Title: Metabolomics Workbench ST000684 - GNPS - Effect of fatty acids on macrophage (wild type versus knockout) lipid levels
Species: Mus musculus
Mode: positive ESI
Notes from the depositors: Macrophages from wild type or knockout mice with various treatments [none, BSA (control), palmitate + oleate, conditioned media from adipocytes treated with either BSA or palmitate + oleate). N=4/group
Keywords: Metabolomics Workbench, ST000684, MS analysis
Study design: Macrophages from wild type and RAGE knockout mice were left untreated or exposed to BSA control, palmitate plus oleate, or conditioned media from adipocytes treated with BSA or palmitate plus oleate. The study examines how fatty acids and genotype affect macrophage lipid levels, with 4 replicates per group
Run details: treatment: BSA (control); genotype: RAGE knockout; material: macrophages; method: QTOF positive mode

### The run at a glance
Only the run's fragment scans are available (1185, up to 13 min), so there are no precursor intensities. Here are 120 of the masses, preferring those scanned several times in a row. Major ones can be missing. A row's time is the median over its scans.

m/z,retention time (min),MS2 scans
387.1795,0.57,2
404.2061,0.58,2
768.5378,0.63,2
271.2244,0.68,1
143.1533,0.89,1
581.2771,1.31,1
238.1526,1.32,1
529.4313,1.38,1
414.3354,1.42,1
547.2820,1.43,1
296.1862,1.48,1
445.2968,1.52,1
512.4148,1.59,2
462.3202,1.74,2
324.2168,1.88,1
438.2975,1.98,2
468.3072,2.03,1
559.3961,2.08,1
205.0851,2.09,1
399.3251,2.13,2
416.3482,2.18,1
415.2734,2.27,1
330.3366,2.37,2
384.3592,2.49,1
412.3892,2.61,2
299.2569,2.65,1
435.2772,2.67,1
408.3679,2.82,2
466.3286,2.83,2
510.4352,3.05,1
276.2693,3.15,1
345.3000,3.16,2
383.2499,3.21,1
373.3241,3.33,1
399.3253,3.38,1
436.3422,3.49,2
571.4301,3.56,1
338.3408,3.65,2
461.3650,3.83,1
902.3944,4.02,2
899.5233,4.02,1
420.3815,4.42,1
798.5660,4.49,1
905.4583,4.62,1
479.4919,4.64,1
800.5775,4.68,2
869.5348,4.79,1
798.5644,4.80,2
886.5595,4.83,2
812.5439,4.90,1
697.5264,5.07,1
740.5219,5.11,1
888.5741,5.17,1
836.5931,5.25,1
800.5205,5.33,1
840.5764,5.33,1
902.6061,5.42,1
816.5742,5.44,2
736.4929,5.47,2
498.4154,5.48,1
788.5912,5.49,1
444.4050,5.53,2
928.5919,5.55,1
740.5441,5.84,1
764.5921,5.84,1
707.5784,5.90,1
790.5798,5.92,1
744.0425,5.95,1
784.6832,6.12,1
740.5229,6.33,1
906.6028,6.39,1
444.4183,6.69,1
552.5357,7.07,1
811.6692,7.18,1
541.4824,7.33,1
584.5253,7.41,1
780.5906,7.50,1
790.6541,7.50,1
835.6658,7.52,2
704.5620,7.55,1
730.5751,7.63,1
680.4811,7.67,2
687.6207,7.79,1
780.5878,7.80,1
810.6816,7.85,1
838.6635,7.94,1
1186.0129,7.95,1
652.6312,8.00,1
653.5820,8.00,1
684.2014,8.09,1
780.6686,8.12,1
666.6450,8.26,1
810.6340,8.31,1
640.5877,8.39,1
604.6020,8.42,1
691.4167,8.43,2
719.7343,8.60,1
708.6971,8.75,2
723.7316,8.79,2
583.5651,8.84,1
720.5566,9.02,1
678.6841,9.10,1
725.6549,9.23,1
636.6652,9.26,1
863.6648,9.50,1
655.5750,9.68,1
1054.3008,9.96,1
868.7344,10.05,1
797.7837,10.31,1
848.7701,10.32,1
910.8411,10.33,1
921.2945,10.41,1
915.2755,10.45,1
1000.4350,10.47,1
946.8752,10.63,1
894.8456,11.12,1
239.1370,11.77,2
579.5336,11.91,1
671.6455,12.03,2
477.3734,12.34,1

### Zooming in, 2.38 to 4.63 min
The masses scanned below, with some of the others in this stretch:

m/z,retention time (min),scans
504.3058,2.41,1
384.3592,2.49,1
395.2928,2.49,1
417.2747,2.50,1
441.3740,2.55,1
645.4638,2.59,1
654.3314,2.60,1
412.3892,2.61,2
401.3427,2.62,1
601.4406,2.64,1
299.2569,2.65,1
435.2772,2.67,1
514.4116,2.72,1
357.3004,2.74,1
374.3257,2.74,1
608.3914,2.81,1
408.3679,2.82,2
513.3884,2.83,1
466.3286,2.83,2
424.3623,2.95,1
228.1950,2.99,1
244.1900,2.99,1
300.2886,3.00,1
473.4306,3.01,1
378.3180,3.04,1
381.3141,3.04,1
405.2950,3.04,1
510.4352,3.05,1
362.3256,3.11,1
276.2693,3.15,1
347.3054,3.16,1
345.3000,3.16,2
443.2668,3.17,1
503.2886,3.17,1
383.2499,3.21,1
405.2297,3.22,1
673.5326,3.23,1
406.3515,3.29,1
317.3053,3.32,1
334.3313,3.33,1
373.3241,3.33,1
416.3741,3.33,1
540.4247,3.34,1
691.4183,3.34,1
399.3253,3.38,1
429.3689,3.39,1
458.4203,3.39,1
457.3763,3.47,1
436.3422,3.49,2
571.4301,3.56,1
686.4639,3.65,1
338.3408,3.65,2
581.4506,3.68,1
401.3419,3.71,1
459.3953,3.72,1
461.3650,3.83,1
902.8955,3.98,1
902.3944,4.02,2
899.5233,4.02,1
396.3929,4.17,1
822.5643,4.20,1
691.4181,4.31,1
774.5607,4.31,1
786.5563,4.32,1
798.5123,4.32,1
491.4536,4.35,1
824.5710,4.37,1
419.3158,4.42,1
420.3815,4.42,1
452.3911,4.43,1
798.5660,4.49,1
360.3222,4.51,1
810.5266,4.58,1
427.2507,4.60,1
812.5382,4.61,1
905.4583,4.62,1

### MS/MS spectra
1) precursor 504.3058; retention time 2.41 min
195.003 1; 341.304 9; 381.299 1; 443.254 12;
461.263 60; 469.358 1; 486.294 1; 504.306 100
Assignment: C23H48NO7P, seen as [M+Na]+: LPE 18:0. Compound class: lysophosphatidylethanolamine.
Annotated peaks: m/z 504.306 precursor; m/z 461.263 C21H43NaO7P+ (C2H5N lost); m/z 443.254 C21H41NaO6P+ (C2H7NO lost); m/z 341.304 C21H41O3+ (C2H7NNaO4P lost); m/z 195.003 C3H9NaO6P+

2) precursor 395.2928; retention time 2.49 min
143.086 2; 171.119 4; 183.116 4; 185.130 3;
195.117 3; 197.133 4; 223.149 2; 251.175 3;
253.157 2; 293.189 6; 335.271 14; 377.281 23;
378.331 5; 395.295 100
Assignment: Ion formula probably C27H39O2+. A better scan would help confirm this.

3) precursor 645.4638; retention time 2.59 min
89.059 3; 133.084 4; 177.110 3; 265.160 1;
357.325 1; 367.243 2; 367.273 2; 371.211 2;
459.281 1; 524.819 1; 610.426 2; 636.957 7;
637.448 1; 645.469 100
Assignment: Losses from the precursor: H2O + NH3 to 610.426. Fragments with one fitting formula: 89.059 C4H9O2+.

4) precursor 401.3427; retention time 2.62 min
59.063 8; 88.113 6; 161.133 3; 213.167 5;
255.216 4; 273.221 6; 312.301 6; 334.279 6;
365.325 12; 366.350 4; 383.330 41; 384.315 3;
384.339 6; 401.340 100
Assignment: The ion is C27H45O2+. Class: Steroids and steroid derivatives.
Annotated peaks: m/z 401.340 precursor; m/z 384.339 C27H44O+•; m/z 383.330 C27H43O+ (H2O lost); m/z 273.221 C19H29O+ (C8H16O lost)
Candidates, with the chance of each: 27% 20,22-dihydroxycholesterol, CC(C)CCC(O)C(C)(O)C1CCC2C3CC=C4CC(O)CCC4(C)C3CCC21C as [M+H-H2O]+; 16% alfacalcidol, C=C1C(=CC=C2CCCC3(C)C2CCC3C(C)CCCC(C)C)CC(O)CC1O as [M+H]+; 10% 7alpha,25-dihydroxycholesterol, CC(CCCC(C)(C)O)C1CCC2C3C(O)C=C4CC(O)CCC4(C)C3CCC12C as [M+H-H2O]+; 8% cholesta-5,7-dien-3beta,25-diol, CC(CCCC(C)(C)O)C1CCC2C3=CC=C4CC(O)CCC4(C)C3CCC21C as [M+H]+; 4% 24-oxocholesterol (LMST01010133), CC(C)C(=O)CCC(C)C1CCC2C3CC=C4CC(O)CCC4(C)C3CCC12C as [M+H]+; 35% other

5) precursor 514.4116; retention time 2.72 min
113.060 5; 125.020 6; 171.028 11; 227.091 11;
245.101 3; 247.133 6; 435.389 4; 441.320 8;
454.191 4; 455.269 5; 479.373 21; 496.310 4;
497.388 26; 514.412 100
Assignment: Likely formula C29H52O6 ([M+NH4]+, ion C29H56NO6+). A better scan would help confirm this.
Annotated peaks: m/z 514.412 precursor; m/z 479.373 C29H51O5+ (H2O + NH3 lost); m/z 441.320 C25H45O6+ (C4H11N lost); m/z 247.133 C15H19O3+; m/z 245.101 C11H17O6+; m/z 227.091 C11H15O5+; m/z 171.028 C7H7O5+; m/z 113.060 C6H9O2+

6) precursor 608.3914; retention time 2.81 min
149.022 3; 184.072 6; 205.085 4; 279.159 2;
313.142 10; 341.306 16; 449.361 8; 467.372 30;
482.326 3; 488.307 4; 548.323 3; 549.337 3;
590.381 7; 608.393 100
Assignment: The ion is C30H59NO9P+. Class: Glycerophospholipids.
Annotated peaks: m/z 608.393 precursor; m/z 590.381 C30H57NO8P+ (H2O lost); m/z 467.372 C28H51O5+ (C2H8NO4P lost); m/z 449.361 C28H49O4+; m/z 341.306 C21H41O3+; m/z 313.142 C19H21O4+; m/z 279.159 C16H23O4+; m/z 205.085 C12H13O3+; m/z 184.072 C5H15NO4P+

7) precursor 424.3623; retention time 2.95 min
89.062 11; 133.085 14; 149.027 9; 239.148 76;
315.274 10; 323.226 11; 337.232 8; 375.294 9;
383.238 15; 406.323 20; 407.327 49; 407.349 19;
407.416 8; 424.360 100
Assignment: [M+NH4]+ of C22H46O6; a weak lead is Laureth-5, CCCCCCCCCCCCOCCOCCOCCOCCOCCO or something close to it.

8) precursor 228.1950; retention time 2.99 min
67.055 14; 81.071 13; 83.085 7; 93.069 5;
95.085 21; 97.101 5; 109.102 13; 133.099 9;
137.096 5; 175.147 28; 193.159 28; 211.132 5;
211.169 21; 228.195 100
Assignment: The ion is C13H26NO2+. Class: Fatty Acyls.
Annotated peaks: m/z 228.195 precursor; m/z 211.169 C13H23O2+ (NH3 lost); m/z 193.159 C13H21O+ (H2O + NH3 lost); m/z 175.147 C13H19+ (2 H2O + NH3 lost); m/z 97.101 C7H13+ (C6H13NO2 lost); m/z 95.085 C7H11+ (C6H15NO2 lost); m/z 83.085 C6H11+ (C7H15NO2 lost); m/z 67.055 C5H7+ (C8H19NO2 lost)

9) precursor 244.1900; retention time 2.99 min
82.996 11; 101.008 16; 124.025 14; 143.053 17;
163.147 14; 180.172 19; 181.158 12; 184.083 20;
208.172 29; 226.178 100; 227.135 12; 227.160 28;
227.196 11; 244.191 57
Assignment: The ion is C13H26NO3+. A better scan would help confirm this.

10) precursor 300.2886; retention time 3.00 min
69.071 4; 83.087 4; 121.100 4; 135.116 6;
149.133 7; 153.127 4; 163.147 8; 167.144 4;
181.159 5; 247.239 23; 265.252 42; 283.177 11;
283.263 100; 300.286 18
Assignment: The ion is C18H38NO2+.
Annotated peaks: m/z 283.263 C18H35O2+ (NH3 lost); m/z 265.252 C18H33O+ (H2O + NH3 lost); m/z 163.147 C12H19+; m/z 149.133 C11H17+; m/z 135.116 C10H15+

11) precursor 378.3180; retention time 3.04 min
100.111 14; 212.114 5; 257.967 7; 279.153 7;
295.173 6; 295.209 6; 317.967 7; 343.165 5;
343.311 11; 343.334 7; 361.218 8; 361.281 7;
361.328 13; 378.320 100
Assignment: Fragments with one fitting formula: 100.111 C6H14N+.

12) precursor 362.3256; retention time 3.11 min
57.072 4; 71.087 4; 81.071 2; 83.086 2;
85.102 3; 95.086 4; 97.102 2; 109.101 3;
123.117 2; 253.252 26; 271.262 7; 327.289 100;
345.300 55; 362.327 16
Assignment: Probably MG 17:0, C20H40O4, as [M+NH4]+.
Annotated peaks: m/z 362.327 precursor; m/z 345.300 C20H41O4+ (NH3 lost); m/z 327.289 C20H39O3+ (H2O + NH3 lost); m/z 271.262 C17H35O2+ (C3H9NO2 lost); m/z 253.252 C17H33O+; m/z 95.086 C7H11+

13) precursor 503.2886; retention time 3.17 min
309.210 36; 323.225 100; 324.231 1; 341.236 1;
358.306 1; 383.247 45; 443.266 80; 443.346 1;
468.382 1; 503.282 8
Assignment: Formula candidates: C22H49O8P2+ 0.12. Losses from the precursor: C2H4O2 to 443.266, C6H12O6 to 323.225.

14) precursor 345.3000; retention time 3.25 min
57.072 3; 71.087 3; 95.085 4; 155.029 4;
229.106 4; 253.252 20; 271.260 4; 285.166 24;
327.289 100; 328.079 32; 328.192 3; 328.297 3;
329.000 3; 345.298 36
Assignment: Appears at about the same time as scan 12, and together they fit one molecule, C20H40O4, as [M+NH4]+ there and [M+H]+ here. Tentatively the lipid MG 17:0 (C20H40O4, [M+H]+). A better scan would help confirm this.
Annotated peaks: m/z 345.298 precursor; m/z 327.289 C20H39O3+ (H2O lost); m/z 253.252 C17H33O+ (C3H8O3 lost); m/z 95.085 C7H11+

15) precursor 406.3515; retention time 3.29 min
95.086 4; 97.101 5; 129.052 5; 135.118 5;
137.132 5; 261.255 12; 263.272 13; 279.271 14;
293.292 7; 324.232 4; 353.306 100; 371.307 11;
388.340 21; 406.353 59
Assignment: Formula candidates: C22H48NO5+ 0.93. The first would be C22H47NO5 as [M+H]+. Under C22H48NO5+: assigned product ions: 388.340 C22H46NO4+, 353.306 C22H41O3+, 263.272 C19H35+, 137.132 C10H17+, 97.101 C7H13+, 95.086 C7H11+. Losses from the precursor: H2O to 388.340.

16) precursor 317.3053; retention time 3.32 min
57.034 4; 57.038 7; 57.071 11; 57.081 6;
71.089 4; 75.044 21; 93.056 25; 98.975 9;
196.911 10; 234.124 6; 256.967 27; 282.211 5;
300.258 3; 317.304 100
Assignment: The ion is C19H41O3+.

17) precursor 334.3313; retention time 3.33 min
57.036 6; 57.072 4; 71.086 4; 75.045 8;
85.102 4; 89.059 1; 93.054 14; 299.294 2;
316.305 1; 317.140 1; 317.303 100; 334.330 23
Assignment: Tentatively the lipid MG O-16:0 (C19H40O3, [M+NH4]+).
Annotated peaks: m/z 334.330 precursor; m/z 317.303 C19H41O3+ (NH3 lost); m/z 93.054 C3H9O3+; m/z 75.045 C3H7O2+

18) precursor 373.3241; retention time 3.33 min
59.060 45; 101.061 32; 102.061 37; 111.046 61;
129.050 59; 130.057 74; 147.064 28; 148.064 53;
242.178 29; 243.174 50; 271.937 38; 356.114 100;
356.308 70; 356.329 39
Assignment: Fragments with one fitting formula: 59.060 C2H7N2+.

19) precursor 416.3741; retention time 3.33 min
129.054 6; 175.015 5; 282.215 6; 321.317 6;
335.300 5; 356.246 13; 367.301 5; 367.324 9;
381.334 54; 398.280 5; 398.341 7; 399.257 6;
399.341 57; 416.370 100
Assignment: No confident match or formula.

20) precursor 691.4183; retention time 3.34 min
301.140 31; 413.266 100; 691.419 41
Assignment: The ion is C40H60NaO8+.
Annotated peaks: m/z 691.419 precursor; m/z 413.266 C24H38NaO4+; m/z 301.140 C16H22NaO4+

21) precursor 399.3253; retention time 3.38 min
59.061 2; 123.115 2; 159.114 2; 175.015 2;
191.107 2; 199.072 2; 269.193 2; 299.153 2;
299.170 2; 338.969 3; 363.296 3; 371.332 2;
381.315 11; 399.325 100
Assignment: The ion is C27H43O2+.

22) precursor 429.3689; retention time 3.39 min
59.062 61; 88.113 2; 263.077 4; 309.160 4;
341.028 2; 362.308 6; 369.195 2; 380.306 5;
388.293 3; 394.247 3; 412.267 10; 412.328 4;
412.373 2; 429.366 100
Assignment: The ion is C24H49N2O4+. This ion alone may not settle the call.

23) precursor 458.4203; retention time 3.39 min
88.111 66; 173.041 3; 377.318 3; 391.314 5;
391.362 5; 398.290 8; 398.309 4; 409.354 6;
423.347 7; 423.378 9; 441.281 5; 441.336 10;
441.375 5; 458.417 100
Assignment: Ion formula probably C27H56NO4+. A better scan would help confirm this.
Annotated peaks: m/z 458.417 precursor; m/z 88.111 C5H14N+

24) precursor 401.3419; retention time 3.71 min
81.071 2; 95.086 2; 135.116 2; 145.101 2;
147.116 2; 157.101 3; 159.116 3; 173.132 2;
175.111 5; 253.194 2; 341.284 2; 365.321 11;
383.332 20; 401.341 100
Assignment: Likely formula C27H44O2 ([M+H]+, ion C27H45O2+). Class: Steroids and steroid derivatives.
Annotated peaks: m/z 401.341 precursor; m/z 383.332 C27H43O+ (H2O lost); m/z 365.321 C27H41+ (2 H2O lost); m/z 341.284 C24H37O+ (C3H8O lost); m/z 175.111 C12H15O+; m/z 173.132 C13H17+; m/z 159.116 C12H15+; m/z 157.101 C12H13+; m/z 147.116 C11H15+; m/z 145.101 C11H13+; m/z 135.116 C10H15+; m/z 95.086 C7H11+; m/z 81.071 C6H9+
Candidates for C27H44O2 [M+H]+, with the chance of each: 24% 7-Oxocholesterol, CC(C)CCCC(C)C1CCC2C3C(=O)C=C4CC(O)CCC4(C)C3CCC12C; 9% CC1=C(C=CC2=CCCC3(C)C2CCC3C(C)CCCC(C)C)CC(O)CC1O; 9% 7-Dehydrocholesterol 5,6-oxide, CC(C)CCCC(C)C1CCC2C3=CC4OC45CC(O)CCC5(C)C3CCC21C; 7% CC(C)CCCC(C)C1CCC2C3C(=O)C4OC45CCCCC5(C)C3CCC12C; 51% other

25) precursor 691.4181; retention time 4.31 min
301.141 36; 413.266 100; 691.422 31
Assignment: The ion is C40H60NaO8+.
Annotated peaks: m/z 691.422 precursor; m/z 301.141 C16H22NaO4+

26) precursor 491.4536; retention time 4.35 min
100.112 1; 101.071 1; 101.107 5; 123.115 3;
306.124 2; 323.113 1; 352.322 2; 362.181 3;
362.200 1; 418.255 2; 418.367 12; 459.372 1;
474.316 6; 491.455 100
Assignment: Fragments with one fitting formula: 101.107 C5H13N2+, 101.071 C4H9N2O+, 100.112 C6H14N+.

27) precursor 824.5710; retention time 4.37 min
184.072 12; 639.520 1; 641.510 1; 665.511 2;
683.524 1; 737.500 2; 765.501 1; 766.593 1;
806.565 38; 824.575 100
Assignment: Ion formula probably C46H81NO9P+. What was isolated is the M+2 isotope of that ion.

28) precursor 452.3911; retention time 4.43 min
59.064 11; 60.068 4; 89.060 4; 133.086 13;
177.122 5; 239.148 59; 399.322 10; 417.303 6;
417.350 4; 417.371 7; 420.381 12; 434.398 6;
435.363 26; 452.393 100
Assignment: Losses from the precursor: NH3 to 435.363. Fragments with one fitting formula: 89.060 C4H9O2+.

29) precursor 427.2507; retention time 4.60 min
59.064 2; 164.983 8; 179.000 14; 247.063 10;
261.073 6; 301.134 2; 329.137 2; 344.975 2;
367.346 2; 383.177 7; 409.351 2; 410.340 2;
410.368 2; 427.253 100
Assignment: Unknown.

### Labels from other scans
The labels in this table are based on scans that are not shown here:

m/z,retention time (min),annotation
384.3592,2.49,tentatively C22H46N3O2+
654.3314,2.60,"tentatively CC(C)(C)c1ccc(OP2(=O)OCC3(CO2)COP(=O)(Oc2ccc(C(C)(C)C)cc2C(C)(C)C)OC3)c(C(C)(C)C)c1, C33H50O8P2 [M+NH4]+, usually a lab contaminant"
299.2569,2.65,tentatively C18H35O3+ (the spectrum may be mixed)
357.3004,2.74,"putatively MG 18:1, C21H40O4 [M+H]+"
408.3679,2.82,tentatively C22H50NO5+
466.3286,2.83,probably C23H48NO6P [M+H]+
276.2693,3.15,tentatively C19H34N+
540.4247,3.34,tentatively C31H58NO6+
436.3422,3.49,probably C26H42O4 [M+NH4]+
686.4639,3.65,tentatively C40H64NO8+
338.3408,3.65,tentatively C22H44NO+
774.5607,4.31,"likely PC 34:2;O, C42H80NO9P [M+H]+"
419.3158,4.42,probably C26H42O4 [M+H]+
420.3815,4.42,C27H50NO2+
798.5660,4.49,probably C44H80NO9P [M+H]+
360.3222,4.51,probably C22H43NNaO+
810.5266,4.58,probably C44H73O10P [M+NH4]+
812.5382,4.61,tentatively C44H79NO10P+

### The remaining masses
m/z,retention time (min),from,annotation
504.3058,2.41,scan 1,"putatively LPE 18:0, C23H48NO7P [M+Na]+"
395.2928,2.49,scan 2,tentatively C27H39O2+
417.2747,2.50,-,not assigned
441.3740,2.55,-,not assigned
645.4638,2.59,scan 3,not assigned
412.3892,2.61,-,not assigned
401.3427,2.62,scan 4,C27H45O2+
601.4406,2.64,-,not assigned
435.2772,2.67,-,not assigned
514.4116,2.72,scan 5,probably C29H52O6 [M+NH4]+
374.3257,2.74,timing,probably [M+NH4]+ of the molecule that gives 357.3004 (putatively MG 18:1)
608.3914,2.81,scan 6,C30H59NO9P+
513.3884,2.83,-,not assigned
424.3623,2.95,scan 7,"tentatively Laureth-5 or an isomer, C22H46O6 [M+NH4]+, usually a lab contaminant"
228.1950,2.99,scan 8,C13H26NO2+
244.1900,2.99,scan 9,probably C13H26NO3+
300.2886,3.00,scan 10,C18H38NO2+
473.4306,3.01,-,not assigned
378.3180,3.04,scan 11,not assigned
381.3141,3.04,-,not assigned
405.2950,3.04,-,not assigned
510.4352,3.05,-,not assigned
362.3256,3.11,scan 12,"likely MG 17:0, C20H40O4 [M+NH4]+"
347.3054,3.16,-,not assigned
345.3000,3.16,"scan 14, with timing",probably [M+H]+ of the molecule that gives 362.3256 (likely MG 17:0)
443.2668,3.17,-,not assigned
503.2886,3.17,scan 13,not assigned
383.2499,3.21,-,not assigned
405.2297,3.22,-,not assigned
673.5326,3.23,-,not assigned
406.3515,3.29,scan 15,not assigned
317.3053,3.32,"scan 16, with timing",probably [M+H]+ of the molecule that gives 334.3313 (tentatively MG O-16:0)
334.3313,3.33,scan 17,"tentatively MG O-16:0, C19H40O3 [M+NH4]+"
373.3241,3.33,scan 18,not assigned
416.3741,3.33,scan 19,not assigned
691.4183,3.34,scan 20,C40H60NaO8+
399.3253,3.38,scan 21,probably C27H43O2+
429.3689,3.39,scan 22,probably C24H49N2O4+
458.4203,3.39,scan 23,tentatively C27H56NO4+
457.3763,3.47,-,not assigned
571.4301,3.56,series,"likely a PEG-type polymer or detergent, one of a series 44.026 Da apart in neutral mass"
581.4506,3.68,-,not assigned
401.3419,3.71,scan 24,probably C27H44O2 [M+H]+
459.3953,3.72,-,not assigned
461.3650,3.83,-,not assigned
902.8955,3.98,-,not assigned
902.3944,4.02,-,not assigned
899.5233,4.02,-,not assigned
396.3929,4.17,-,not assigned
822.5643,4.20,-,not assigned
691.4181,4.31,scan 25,C40H60NaO8+
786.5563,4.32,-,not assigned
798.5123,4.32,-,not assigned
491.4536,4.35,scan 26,not assigned
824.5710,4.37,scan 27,perhaps an isotope peak of C46H81NO9P+
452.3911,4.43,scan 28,not assigned
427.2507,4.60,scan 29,not assigned
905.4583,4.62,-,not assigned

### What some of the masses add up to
- At 2.74 min, 2 masses probably come from one molecule, putatively MG 18:1 (C21H40O4): 357.3004 [M+H]+ and 374.3257 [M+NH4]+.
- At 3.11 min, 2 masses probably come from one molecule, likely MG 17:0 (C20H40O4): 362.3256 [M+NH4]+ and 345.3000 [M+H]+.
- At 3.33 min, 2 masses probably come from one molecule, tentatively MG O-16:0 (C19H40O3): 334.3313 [M+NH4]+ and 317.3053 [M+H]+.